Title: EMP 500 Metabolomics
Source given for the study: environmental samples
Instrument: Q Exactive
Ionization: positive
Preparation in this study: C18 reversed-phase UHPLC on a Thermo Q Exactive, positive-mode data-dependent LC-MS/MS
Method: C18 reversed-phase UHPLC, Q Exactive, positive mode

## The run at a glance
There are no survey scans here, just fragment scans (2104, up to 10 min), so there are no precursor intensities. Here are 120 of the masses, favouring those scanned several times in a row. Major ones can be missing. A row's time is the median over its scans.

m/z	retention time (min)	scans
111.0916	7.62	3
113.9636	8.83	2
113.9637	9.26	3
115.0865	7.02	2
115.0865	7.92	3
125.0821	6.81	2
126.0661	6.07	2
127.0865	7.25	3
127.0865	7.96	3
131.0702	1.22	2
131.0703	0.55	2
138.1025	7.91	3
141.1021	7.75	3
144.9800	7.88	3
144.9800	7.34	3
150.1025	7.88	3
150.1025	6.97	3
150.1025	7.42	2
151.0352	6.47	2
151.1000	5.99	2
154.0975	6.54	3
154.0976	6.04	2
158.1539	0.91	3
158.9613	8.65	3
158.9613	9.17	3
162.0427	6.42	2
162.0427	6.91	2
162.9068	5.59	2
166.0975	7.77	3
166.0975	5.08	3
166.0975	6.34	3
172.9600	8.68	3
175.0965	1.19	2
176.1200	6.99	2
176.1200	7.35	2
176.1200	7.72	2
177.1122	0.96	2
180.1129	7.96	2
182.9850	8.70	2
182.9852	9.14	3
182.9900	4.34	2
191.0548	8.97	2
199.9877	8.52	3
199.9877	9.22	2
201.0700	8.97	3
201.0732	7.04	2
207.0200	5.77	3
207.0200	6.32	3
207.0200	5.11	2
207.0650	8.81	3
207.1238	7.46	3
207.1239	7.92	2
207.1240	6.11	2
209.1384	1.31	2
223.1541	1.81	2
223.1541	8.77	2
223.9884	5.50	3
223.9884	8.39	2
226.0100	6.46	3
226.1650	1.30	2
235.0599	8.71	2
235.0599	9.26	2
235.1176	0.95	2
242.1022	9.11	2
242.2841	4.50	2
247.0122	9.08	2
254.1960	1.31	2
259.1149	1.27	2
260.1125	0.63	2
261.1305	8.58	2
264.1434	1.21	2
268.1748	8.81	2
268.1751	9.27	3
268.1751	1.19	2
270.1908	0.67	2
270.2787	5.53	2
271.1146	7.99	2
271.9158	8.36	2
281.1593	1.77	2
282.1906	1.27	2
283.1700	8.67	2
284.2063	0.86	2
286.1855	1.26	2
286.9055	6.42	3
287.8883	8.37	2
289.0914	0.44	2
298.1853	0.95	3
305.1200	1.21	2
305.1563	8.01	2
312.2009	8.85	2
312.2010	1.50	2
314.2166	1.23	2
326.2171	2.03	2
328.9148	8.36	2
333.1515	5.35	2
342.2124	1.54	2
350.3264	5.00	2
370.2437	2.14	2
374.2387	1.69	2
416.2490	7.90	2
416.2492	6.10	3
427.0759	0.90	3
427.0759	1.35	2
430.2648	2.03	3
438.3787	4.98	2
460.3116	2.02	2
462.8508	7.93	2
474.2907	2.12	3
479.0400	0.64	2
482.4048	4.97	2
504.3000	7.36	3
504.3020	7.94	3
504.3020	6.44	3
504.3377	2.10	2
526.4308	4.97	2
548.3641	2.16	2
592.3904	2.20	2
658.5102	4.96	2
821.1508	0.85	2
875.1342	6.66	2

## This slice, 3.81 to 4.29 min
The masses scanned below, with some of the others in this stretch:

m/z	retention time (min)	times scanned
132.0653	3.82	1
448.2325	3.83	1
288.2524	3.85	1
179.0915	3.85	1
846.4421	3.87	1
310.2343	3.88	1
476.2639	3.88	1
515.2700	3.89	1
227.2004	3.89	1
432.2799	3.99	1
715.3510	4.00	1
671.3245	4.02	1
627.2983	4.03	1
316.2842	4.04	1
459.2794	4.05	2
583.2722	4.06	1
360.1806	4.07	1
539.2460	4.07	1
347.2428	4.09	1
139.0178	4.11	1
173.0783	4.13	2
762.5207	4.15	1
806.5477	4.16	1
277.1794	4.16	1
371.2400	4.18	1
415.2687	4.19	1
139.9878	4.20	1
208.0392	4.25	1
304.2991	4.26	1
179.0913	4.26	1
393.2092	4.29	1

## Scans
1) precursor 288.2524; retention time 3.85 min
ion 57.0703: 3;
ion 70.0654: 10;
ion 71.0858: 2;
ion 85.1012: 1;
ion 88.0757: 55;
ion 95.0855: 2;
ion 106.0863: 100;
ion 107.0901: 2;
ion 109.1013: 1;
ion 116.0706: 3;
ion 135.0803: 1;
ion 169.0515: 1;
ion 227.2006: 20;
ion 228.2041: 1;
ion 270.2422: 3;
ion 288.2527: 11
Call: C16H33NO3, seen as [M+H]+. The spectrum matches Lauryl diethanolamide, CCCCCCCCCCCC(=O)N(CCO)CCO (MSI level 2). Branching and double-bond position are not determined by this spectrum. Belongs to Lipids and lipid-like molecules / Fatty Acyls.
Assigned peaks:
- 57.0703 C4H9+
- 70.0654 C4H8N+
- 71.0858 C5H11+
- 85.1012 C6H13+
- 88.0757 C4H10NO+
- 95.0855 C7H11+
- 106.0863 C4H12NO2+
- 109.1013 C8H13+
- 227.2006 C14H27O2+ (loss of C2H7NO)
- 270.2422 C16H32NO2+ (loss of H2O)
- 288.2527 precursor

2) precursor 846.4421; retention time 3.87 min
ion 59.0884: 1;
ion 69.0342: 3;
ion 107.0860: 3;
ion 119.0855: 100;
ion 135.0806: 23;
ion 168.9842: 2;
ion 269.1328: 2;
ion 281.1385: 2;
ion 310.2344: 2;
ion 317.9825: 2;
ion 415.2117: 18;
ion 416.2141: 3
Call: Tentative composition C48H64NO12+. This ion alone may not settle the call. Confidence 0.70.
Assigned peaks:
- 119.0855 C9H11+
- 135.0806 C9H11O+
- 415.2117 C24H31O6+

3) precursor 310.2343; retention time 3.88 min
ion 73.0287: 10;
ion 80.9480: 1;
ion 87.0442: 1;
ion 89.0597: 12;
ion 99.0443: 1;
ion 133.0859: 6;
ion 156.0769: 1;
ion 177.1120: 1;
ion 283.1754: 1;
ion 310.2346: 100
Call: Comes out with scan 1, and the two masses fit one molecule, C16H33NO3, as [M+H]+ there and [M+Na]+ here. That would make the ion C16H33NNaO3+.
Assigned peaks:
- 73.0287 C3H5O2+
- 87.0442 C4H7O2+
- 99.0443 C5H7O2+
- 310.2346 precursor

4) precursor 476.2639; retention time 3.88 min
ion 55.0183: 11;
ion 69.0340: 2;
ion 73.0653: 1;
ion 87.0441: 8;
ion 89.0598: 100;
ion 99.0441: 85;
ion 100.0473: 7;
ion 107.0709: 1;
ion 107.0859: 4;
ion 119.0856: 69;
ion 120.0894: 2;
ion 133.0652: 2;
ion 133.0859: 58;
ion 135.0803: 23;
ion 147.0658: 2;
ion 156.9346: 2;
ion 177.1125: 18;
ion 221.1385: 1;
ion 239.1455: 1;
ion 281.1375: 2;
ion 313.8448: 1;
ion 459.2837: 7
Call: Tentative composition C26H38NO7+. A better scan would help confirm this. Confidence 0.71.
Assigned peaks:
- 55.0183 C3H3O+
- 87.0441 C4H7O2+
- 99.0441 C5H7O2+
- 107.0859 C8H11+
- 119.0856 C9H11+
- 135.0803 C9H11O+

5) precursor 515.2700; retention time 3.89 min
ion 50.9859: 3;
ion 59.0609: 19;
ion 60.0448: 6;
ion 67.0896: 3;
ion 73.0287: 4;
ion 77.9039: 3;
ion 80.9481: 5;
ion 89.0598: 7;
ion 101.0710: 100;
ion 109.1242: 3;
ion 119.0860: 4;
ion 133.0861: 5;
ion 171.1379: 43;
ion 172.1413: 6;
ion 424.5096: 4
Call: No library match. Ranked ion formulas (unconfirmed): C35H35N2O2+, score 0.18. By mass alone: 101.0710 C4H9N2O+, 89.0598 C4H9O2+, 60.0448 C2H6NO+, 59.0609 C2H7N2+.

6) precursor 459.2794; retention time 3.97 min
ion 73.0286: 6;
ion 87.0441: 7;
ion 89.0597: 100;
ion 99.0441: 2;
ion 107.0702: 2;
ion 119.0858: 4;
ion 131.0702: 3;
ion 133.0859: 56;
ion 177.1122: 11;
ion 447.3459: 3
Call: [M+H]+ of C20H42O11; best candidate, uncertain: decaethylene glycol, OCCOCCOCCOCCOCCOCCOCCOCCOCCOCCO. Confidence 0.67. Likely class: Organooxygen compounds.
Assigned peaks:
- 73.0286 C3H5O2+
- 87.0441 C4H7O2+
- 89.0597 C4H9O2+
- 177.1122 C8H17O4+
Possible structures for C20H42O11 [M+H]+ (probability):
- 0.67 decaethylene glycol, OCCOCCOCCOCCOCCOCCOCCOCCOCCOCCO
- 0.33 something else

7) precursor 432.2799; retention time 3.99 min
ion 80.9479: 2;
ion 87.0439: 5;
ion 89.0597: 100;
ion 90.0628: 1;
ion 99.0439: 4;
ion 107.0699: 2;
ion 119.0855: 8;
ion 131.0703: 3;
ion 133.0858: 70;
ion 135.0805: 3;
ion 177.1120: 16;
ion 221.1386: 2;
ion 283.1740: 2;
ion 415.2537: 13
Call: Likely Nonaethylene glycol, OCCOCCOCCOCCOCCOCCOCCOCCOCCO (C18H38O10, [M+NH4]+). Confidence 0.88. Likely class: Organooxygen compounds.
Assigned peaks:
- 87.0439 C4H7O2+
- 89.0597 C4H9O2+
- 119.0855 C9H11+
- 177.1120 C8H17O4+
- 415.2537 C18H39O10+ (loss of NH3)
Possible structures for C18H38O10 [M+NH4]+ (probability):
- 0.88 Nonaethylene glycol, OCCOCCOCCOCCOCCOCCOCCOCCOCCO
- 0.12 something else

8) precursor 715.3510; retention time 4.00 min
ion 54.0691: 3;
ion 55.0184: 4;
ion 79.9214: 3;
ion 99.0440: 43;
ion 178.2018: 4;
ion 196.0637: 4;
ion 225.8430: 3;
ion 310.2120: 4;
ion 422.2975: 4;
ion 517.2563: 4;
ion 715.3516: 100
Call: Tentative composition C33H56NaO15+. Confidence 0.52.
Assigned peaks:
- 55.0184 C3H3O+
- 99.0440 C5H7O2+
- 715.3516 precursor
Possible structures for C33H56O15 [M+Na]+ (probability):
- 0.14 C=CC(=O)OCCOCCOC(C)COC(CC)(OCC(C)OCCOCCOC(=O)C=C)OCC(C)OCCOCCOC(=O)C=C
- 0.86 something else

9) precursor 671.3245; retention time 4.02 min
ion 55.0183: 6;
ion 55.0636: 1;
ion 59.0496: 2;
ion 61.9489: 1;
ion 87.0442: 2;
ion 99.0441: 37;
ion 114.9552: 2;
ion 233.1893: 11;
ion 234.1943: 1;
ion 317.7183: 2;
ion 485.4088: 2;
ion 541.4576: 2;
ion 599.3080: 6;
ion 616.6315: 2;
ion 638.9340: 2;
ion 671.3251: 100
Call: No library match. Ranked ion formulas (unconfirmed): C33H51O14+, score 0.11. By mass alone: 99.0441 C5H7O2+, 55.0183 C3H3O+.

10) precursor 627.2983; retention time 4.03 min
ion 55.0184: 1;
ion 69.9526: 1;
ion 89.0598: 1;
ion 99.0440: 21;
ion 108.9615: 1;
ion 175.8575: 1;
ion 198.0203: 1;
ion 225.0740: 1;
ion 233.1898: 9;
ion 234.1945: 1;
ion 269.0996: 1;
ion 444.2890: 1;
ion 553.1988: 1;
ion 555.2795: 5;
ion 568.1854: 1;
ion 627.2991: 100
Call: Likely formula C29H48O13 ([M+Na]+, ion C29H48NaO13+). A better scan would help confirm this. Confidence 0.85.
Assigned peaks:
- 55.0184 C3H3O+
- 99.0440 C5H7O2+
- 225.0740 C9H14NaO5+
- 233.1898 C16H25O+
- 269.0996 C11H18NaO6+
- 627.2991 precursor

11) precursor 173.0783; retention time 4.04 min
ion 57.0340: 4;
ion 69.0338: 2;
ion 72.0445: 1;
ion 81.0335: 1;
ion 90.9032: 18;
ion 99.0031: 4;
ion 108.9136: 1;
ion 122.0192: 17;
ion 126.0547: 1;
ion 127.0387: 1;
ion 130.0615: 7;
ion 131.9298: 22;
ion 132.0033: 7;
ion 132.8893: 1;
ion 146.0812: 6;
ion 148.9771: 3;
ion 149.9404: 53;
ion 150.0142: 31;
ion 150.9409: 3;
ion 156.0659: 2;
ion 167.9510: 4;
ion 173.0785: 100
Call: Tentative composition C6H14NaO4+. Much of the strong signal is not assigned to this ion.

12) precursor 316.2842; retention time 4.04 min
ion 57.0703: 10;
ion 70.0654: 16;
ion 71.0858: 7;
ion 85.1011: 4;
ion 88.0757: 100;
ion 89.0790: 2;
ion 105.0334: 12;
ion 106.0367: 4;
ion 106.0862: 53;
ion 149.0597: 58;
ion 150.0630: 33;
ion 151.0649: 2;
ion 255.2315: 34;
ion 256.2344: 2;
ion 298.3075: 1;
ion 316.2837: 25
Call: [M+H]+ of C18H37NO3; a weak lead is N,N-bis(2-hydroxyethyl)tetradecanamide, CCCCCCCCCCCCCC(=O)N(CCO)CCO or something close to it. Confidence 0.68. Likely class: Fatty Acyls.
Assigned peaks:
- 57.0703 C4H9+
- 70.0654 C4H8N+
- 71.0858 C5H11+
- 85.1011 C6H13+
- 88.0757 C4H10NO+
- 106.0862 C4H12NO2+
- 255.2315 C16H31O2+ (loss of C2H7NO)
- 316.2837 precursor

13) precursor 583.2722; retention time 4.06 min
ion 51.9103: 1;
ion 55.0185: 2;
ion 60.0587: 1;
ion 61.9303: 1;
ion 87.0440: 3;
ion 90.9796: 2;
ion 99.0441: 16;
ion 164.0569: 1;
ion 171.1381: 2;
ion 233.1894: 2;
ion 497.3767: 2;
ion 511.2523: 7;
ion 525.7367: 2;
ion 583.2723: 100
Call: Likely formula C27H44O12 ([M+Na]+, ion C27H44NaO12+). Confidence 0.93. Likely class: Carboxylic acids and derivatives.
Assigned peaks:
- 55.0185 C3H3O+
- 87.0440 C4H7O2+
- 90.9796 C3NaO2+
- 99.0441 C5H7O2+
- 171.1381 C10H19O2+
- 233.1894 C16H25O+
- 583.2723 precursor
Possible structures for C27H44O12 [M+Na]+ (probability):
- 0.45 C=CC(=O)OCCOCCOCC(CC)(COCCOCCOC(=O)C=C)COCCOCCOC(=O)C=C
- 0.04 C=CC(=O)OCCOC(C)OCC(CC)(COC(C)OCCOC(=O)C=C)COC(C)OCCOC(=O)C=C
- 0.03 C=CC(=O)OCCOC(C)COC(CC)(OCC(C)OCCOC(=O)C=C)OCC(C)OCCOC(=O)C=C
- 0.48 something else

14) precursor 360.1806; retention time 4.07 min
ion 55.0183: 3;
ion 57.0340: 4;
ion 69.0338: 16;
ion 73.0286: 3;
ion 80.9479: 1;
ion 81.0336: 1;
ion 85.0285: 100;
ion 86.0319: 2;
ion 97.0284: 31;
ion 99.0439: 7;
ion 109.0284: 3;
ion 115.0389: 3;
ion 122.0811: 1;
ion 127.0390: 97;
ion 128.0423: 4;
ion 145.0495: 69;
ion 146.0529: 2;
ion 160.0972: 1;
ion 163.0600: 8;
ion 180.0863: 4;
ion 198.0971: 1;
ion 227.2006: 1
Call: Tentative composition C20H26NO5+. A better scan would help confirm this. Confidence 0.76.
Assigned peaks:
- 69.0338 C4H5O+
- 85.0285 C4H5O2+
- 97.0284 C5H5O2+
- 99.0439 C5H7O2+
- 127.0390 C6H7O3+
- 145.0495 C6H9O4+
- 163.0600 C6H11O5+

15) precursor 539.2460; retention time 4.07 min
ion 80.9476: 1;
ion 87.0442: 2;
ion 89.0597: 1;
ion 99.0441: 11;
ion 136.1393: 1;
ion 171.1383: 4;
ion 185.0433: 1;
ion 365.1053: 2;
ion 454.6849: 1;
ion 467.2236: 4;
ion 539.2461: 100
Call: Tentative composition C25H40NaO11+. Confidence 0.52.
Assigned peaks:
- 87.0442 C4H7O2+
- 89.0597 C4H9O2+
- 99.0441 C5H7O2+
- 171.1383 C10H19O2+
- 365.1053 C12H22NaO11+
- 467.2236 C22H36NaO9+ (loss of C3H4O2)
- 539.2461 precursor

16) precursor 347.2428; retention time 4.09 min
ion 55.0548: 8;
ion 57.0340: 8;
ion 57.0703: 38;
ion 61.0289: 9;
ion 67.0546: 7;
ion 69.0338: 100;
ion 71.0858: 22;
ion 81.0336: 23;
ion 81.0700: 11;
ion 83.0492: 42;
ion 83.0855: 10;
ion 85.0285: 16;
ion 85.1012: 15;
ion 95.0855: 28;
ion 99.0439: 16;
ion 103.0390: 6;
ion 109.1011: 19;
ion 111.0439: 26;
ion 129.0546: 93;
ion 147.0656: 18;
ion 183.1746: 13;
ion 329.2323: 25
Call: Likely formula C18H34O6 ([M+H]+, ion C18H35O6+). Confidence 0.82.
Assigned peaks:
- 55.0548 C4H7+
- 57.0340 C3H5O+
- 57.0703 C4H9+
- 61.0289 C2H5O2+
- 67.0546 C5H7+
- 69.0338 C4H5O+
- 71.0858 C5H11+
- 81.0336 C5H5O+
- 81.0700 C6H9+
- 83.0492 C5H7O+
- 83.0855 C6H11+
- 85.0285 C4H5O2+
- 85.1012 C6H13+
- 95.0855 C7H11+
- 99.0439 C5H7O2+
- 103.0390 C4H7O3+
- 109.1011 C8H13+
- 111.0439 C6H7O2+
- 129.0546 C6H9O3+
- 147.0656 C6H11O4+
- 183.1746 C12H23O+
- 329.2323 C18H33O5+ (loss of H2O)
Possible structures (probability):
- 0.43 Sorbitan monolaurate, CCCCCCCCCCCC(=O)OCC(O)C1OCC(O)C1O as [M+H]+
- 0.09 CCCCCCCCCCCC(=O)OC(CO)C1OCC(O)C1O as [M+H]+
- 0.08 CCCCCCCCCCCC(=O)OC(CO)C(O)C(O)C(O)CO as [M+H-H2O]+
- 0.05 (3,4,5-trihydroxyoxan-2-yl)methyl dodecanoate, CCCCCCCCCCCC(=O)OCC1OCC(O)C(O)C1O as [M+H]+
- 0.05 [(2R,3R,4R,5S)-2,3,4,5,6-pentahydroxyhexyl] dodecanoate, CCCCCCCCCCCC(=O)OCC(O)C(O)C(O)C(O)CO as [M+H-H2O]+
- 0.30 something else

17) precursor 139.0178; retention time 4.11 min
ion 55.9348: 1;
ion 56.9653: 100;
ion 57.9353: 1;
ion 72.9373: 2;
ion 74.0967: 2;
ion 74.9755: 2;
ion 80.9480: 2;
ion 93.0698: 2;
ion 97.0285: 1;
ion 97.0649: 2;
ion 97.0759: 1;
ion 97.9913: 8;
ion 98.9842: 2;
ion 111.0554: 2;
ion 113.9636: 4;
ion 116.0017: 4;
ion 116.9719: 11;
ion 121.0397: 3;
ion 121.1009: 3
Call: Reads as inorganic or metal-containing ion. Confidence 0.80.

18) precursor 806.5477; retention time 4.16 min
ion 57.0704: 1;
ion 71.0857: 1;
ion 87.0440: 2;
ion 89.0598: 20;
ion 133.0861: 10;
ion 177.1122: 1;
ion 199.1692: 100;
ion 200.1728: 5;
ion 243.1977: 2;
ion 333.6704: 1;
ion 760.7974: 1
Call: Likely CCCCCCCCCC(=O)OCCOCCOCCOCCOCCOCCOCCOCCOCCOCCOCCOCCOCCOCCO (C38H76O16, [M+NH4]+). Confidence 0.73. Likely class: Fatty Acyls.
Assigned peaks:
- 89.0598 C4H9O2+
- 199.1692 C12H23O2+
Possible structures for C38H76O16 [M+NH4]+ (probability):
- 0.73 CCCCCCCCCC(=O)OCCOCCOCCOCCOCCOCCOCCOCCOCCOCCOCCOCCOCCOCCO
- 0.27 something else

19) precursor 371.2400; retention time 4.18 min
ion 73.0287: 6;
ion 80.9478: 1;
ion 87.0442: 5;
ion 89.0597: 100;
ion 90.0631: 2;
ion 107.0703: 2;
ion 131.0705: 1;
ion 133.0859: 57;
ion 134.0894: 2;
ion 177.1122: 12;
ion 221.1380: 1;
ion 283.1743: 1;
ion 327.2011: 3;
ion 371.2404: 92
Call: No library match. Ranked ion formulas (unconfirmed): C18H36NaO6+, score 0.24. By mass alone: 89.0597 C4H9O2+, 87.0442 C4H7O2+, 73.0287 C3H5O2+.

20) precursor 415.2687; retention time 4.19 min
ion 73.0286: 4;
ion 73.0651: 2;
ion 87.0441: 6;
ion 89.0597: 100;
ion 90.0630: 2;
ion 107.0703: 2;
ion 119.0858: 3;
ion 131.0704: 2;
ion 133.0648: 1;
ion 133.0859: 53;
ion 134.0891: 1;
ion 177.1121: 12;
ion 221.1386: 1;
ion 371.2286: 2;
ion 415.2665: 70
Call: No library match. Ranked ion formulas (unconfirmed): C22H39O7+, score 0.88. Top candidate: [M+H]+ of C22H38O7. Under C22H39O7+: peaks explained: 177.1121 C8H17O4+, 89.0597 C4H9O2+, 87.0441 C4H7O2+, 73.0286 C3H5O2+.

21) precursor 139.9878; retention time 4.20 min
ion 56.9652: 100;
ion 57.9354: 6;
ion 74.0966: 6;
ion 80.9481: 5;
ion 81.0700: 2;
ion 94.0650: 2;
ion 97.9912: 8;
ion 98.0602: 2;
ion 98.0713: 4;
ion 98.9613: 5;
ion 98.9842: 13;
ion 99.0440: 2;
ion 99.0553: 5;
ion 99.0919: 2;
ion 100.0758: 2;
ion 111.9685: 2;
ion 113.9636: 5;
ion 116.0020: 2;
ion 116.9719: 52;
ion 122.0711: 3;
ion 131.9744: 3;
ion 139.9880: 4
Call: Reads as inorganic or metal-containing ion. Confidence 0.80.

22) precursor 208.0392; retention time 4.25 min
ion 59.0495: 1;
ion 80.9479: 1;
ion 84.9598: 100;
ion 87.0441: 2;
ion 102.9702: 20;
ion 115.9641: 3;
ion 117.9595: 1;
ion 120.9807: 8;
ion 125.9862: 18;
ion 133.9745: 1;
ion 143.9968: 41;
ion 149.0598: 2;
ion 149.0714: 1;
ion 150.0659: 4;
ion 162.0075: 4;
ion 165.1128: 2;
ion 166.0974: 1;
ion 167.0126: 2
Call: Reads as calcium adduct ion (CaC7H10N3O2+). Confidence 0.80.

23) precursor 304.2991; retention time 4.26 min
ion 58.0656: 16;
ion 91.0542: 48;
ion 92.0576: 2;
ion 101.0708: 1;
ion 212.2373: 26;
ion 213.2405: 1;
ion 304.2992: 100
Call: [M]+ of C21H38N; probably Benzododecinium, CCCCCCCCCCCC[N+](C)(C)Cc1ccccc1 or a near isomer. Confidence 0.70. Likely class: Benzene and substituted derivatives.
Assigned peaks:
- 58.0656 C3H8N+
- 91.0542 C7H7+
- 212.2373 C14H30N+ (loss of C7H8)
- 304.2992 precursor

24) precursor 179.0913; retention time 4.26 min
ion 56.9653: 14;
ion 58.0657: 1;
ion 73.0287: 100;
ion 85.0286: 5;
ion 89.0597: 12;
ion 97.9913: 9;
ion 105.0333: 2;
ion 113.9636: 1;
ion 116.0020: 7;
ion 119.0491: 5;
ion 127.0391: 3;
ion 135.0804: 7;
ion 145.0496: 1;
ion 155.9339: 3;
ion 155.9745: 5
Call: Tentative composition C7H15O5+. Confidence 0.63.
Assigned peaks:
- 73.0287 C3H5O2+
- 85.0286 C4H5O2+
- 89.0597 C4H9O2+ (loss of C3H6O3)
Possible structures for C7H14O5 [M+H]+ (probability):
- 0.40 2-[2-(2-hydroxyethoxy)ethoxy]ethyl formate, O=COCCOCCOCCO
- 0.60 something else

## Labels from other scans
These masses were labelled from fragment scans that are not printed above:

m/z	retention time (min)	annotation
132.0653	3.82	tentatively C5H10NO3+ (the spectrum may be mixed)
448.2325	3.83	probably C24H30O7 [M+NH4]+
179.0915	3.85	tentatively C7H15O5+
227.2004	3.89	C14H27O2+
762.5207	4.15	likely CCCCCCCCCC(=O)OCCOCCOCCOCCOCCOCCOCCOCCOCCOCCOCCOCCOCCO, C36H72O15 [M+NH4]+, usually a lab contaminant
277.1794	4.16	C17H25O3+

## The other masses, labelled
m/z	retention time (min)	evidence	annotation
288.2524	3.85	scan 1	putatively Lauryl diethanolamide or an isomer, C16H33NO3 [M+H]+, usually a lab contaminant
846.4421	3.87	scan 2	tentatively C48H64NO12+
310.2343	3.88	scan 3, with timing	probably [M+Na]+ of the molecule that gives 288.2524 (putatively Lauryl diethanolamide or an isomer), usually a lab contaminant
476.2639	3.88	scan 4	tentatively C26H38NO7+
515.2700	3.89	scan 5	unassigned
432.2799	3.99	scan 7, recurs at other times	likely Nonaethylene glycol, C18H38O10 [M+NH4]+, usually a lab contaminant (perhaps background, or a peak's tail)
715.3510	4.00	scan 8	tentatively C33H56NaO15+, in a PEG-type series, so probably a contaminant
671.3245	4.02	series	likely a PEG-type polymer or detergent, in a series 44.026 Da apart in neutral mass
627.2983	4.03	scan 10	probably C29H48O13 [M+Na]+, in a PEG-type series, so probably a contaminant
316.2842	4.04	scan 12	tentatively N,N-bis(2-hydroxyethyl)tetradecanamide or an isomer, C18H37NO3 [M+H]+, usually a lab contaminant
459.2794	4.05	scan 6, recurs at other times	tentatively decaethylene glycol, C20H42O11 [M+H]+, usually a lab contaminant (perhaps background, or a peak's tail)
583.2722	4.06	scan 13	probably C27H44O12 [M+Na]+, in a PEG-type series, so probably a contaminant
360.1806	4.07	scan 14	tentatively C20H26NO5+
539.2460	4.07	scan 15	tentatively C25H40NaO11+, in a PEG-type series, so probably a contaminant
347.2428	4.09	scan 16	probably C18H34O6 [M+H]+
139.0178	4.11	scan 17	probably an inorganic or metal-containing ion
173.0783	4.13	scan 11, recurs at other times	tentatively C6H14NaO4+ (the spectrum may be mixed) (perhaps background, or a peak's tail)
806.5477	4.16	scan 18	likely CCCCCCCCCC(=O)OCCOCCOCCOCCOCCOCCOCCOCCOCCOCCOCCOCCOCCOCCO, C38H76O16 [M+NH4]+, usually a lab contaminant
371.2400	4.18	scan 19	unassigned
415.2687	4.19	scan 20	unassigned
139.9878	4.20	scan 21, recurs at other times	probably an inorganic or metal-containing ion (perhaps background, or a peak's tail)
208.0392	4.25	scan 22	probably a calcium adduct ion
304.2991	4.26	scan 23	likely Benzododecinium or an isomer, C21H38N [M]+, usually a lab contaminant
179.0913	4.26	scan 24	tentatively C7H15O5+
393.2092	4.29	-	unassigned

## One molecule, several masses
- At 3.85 min, 2 masses probably come from one molecule, putatively Lauryl diethanolamide or an isomer (C16H33NO3), usually a lab contaminant: 288.2524 [M+H]+ and 310.2343 [M+Na]+.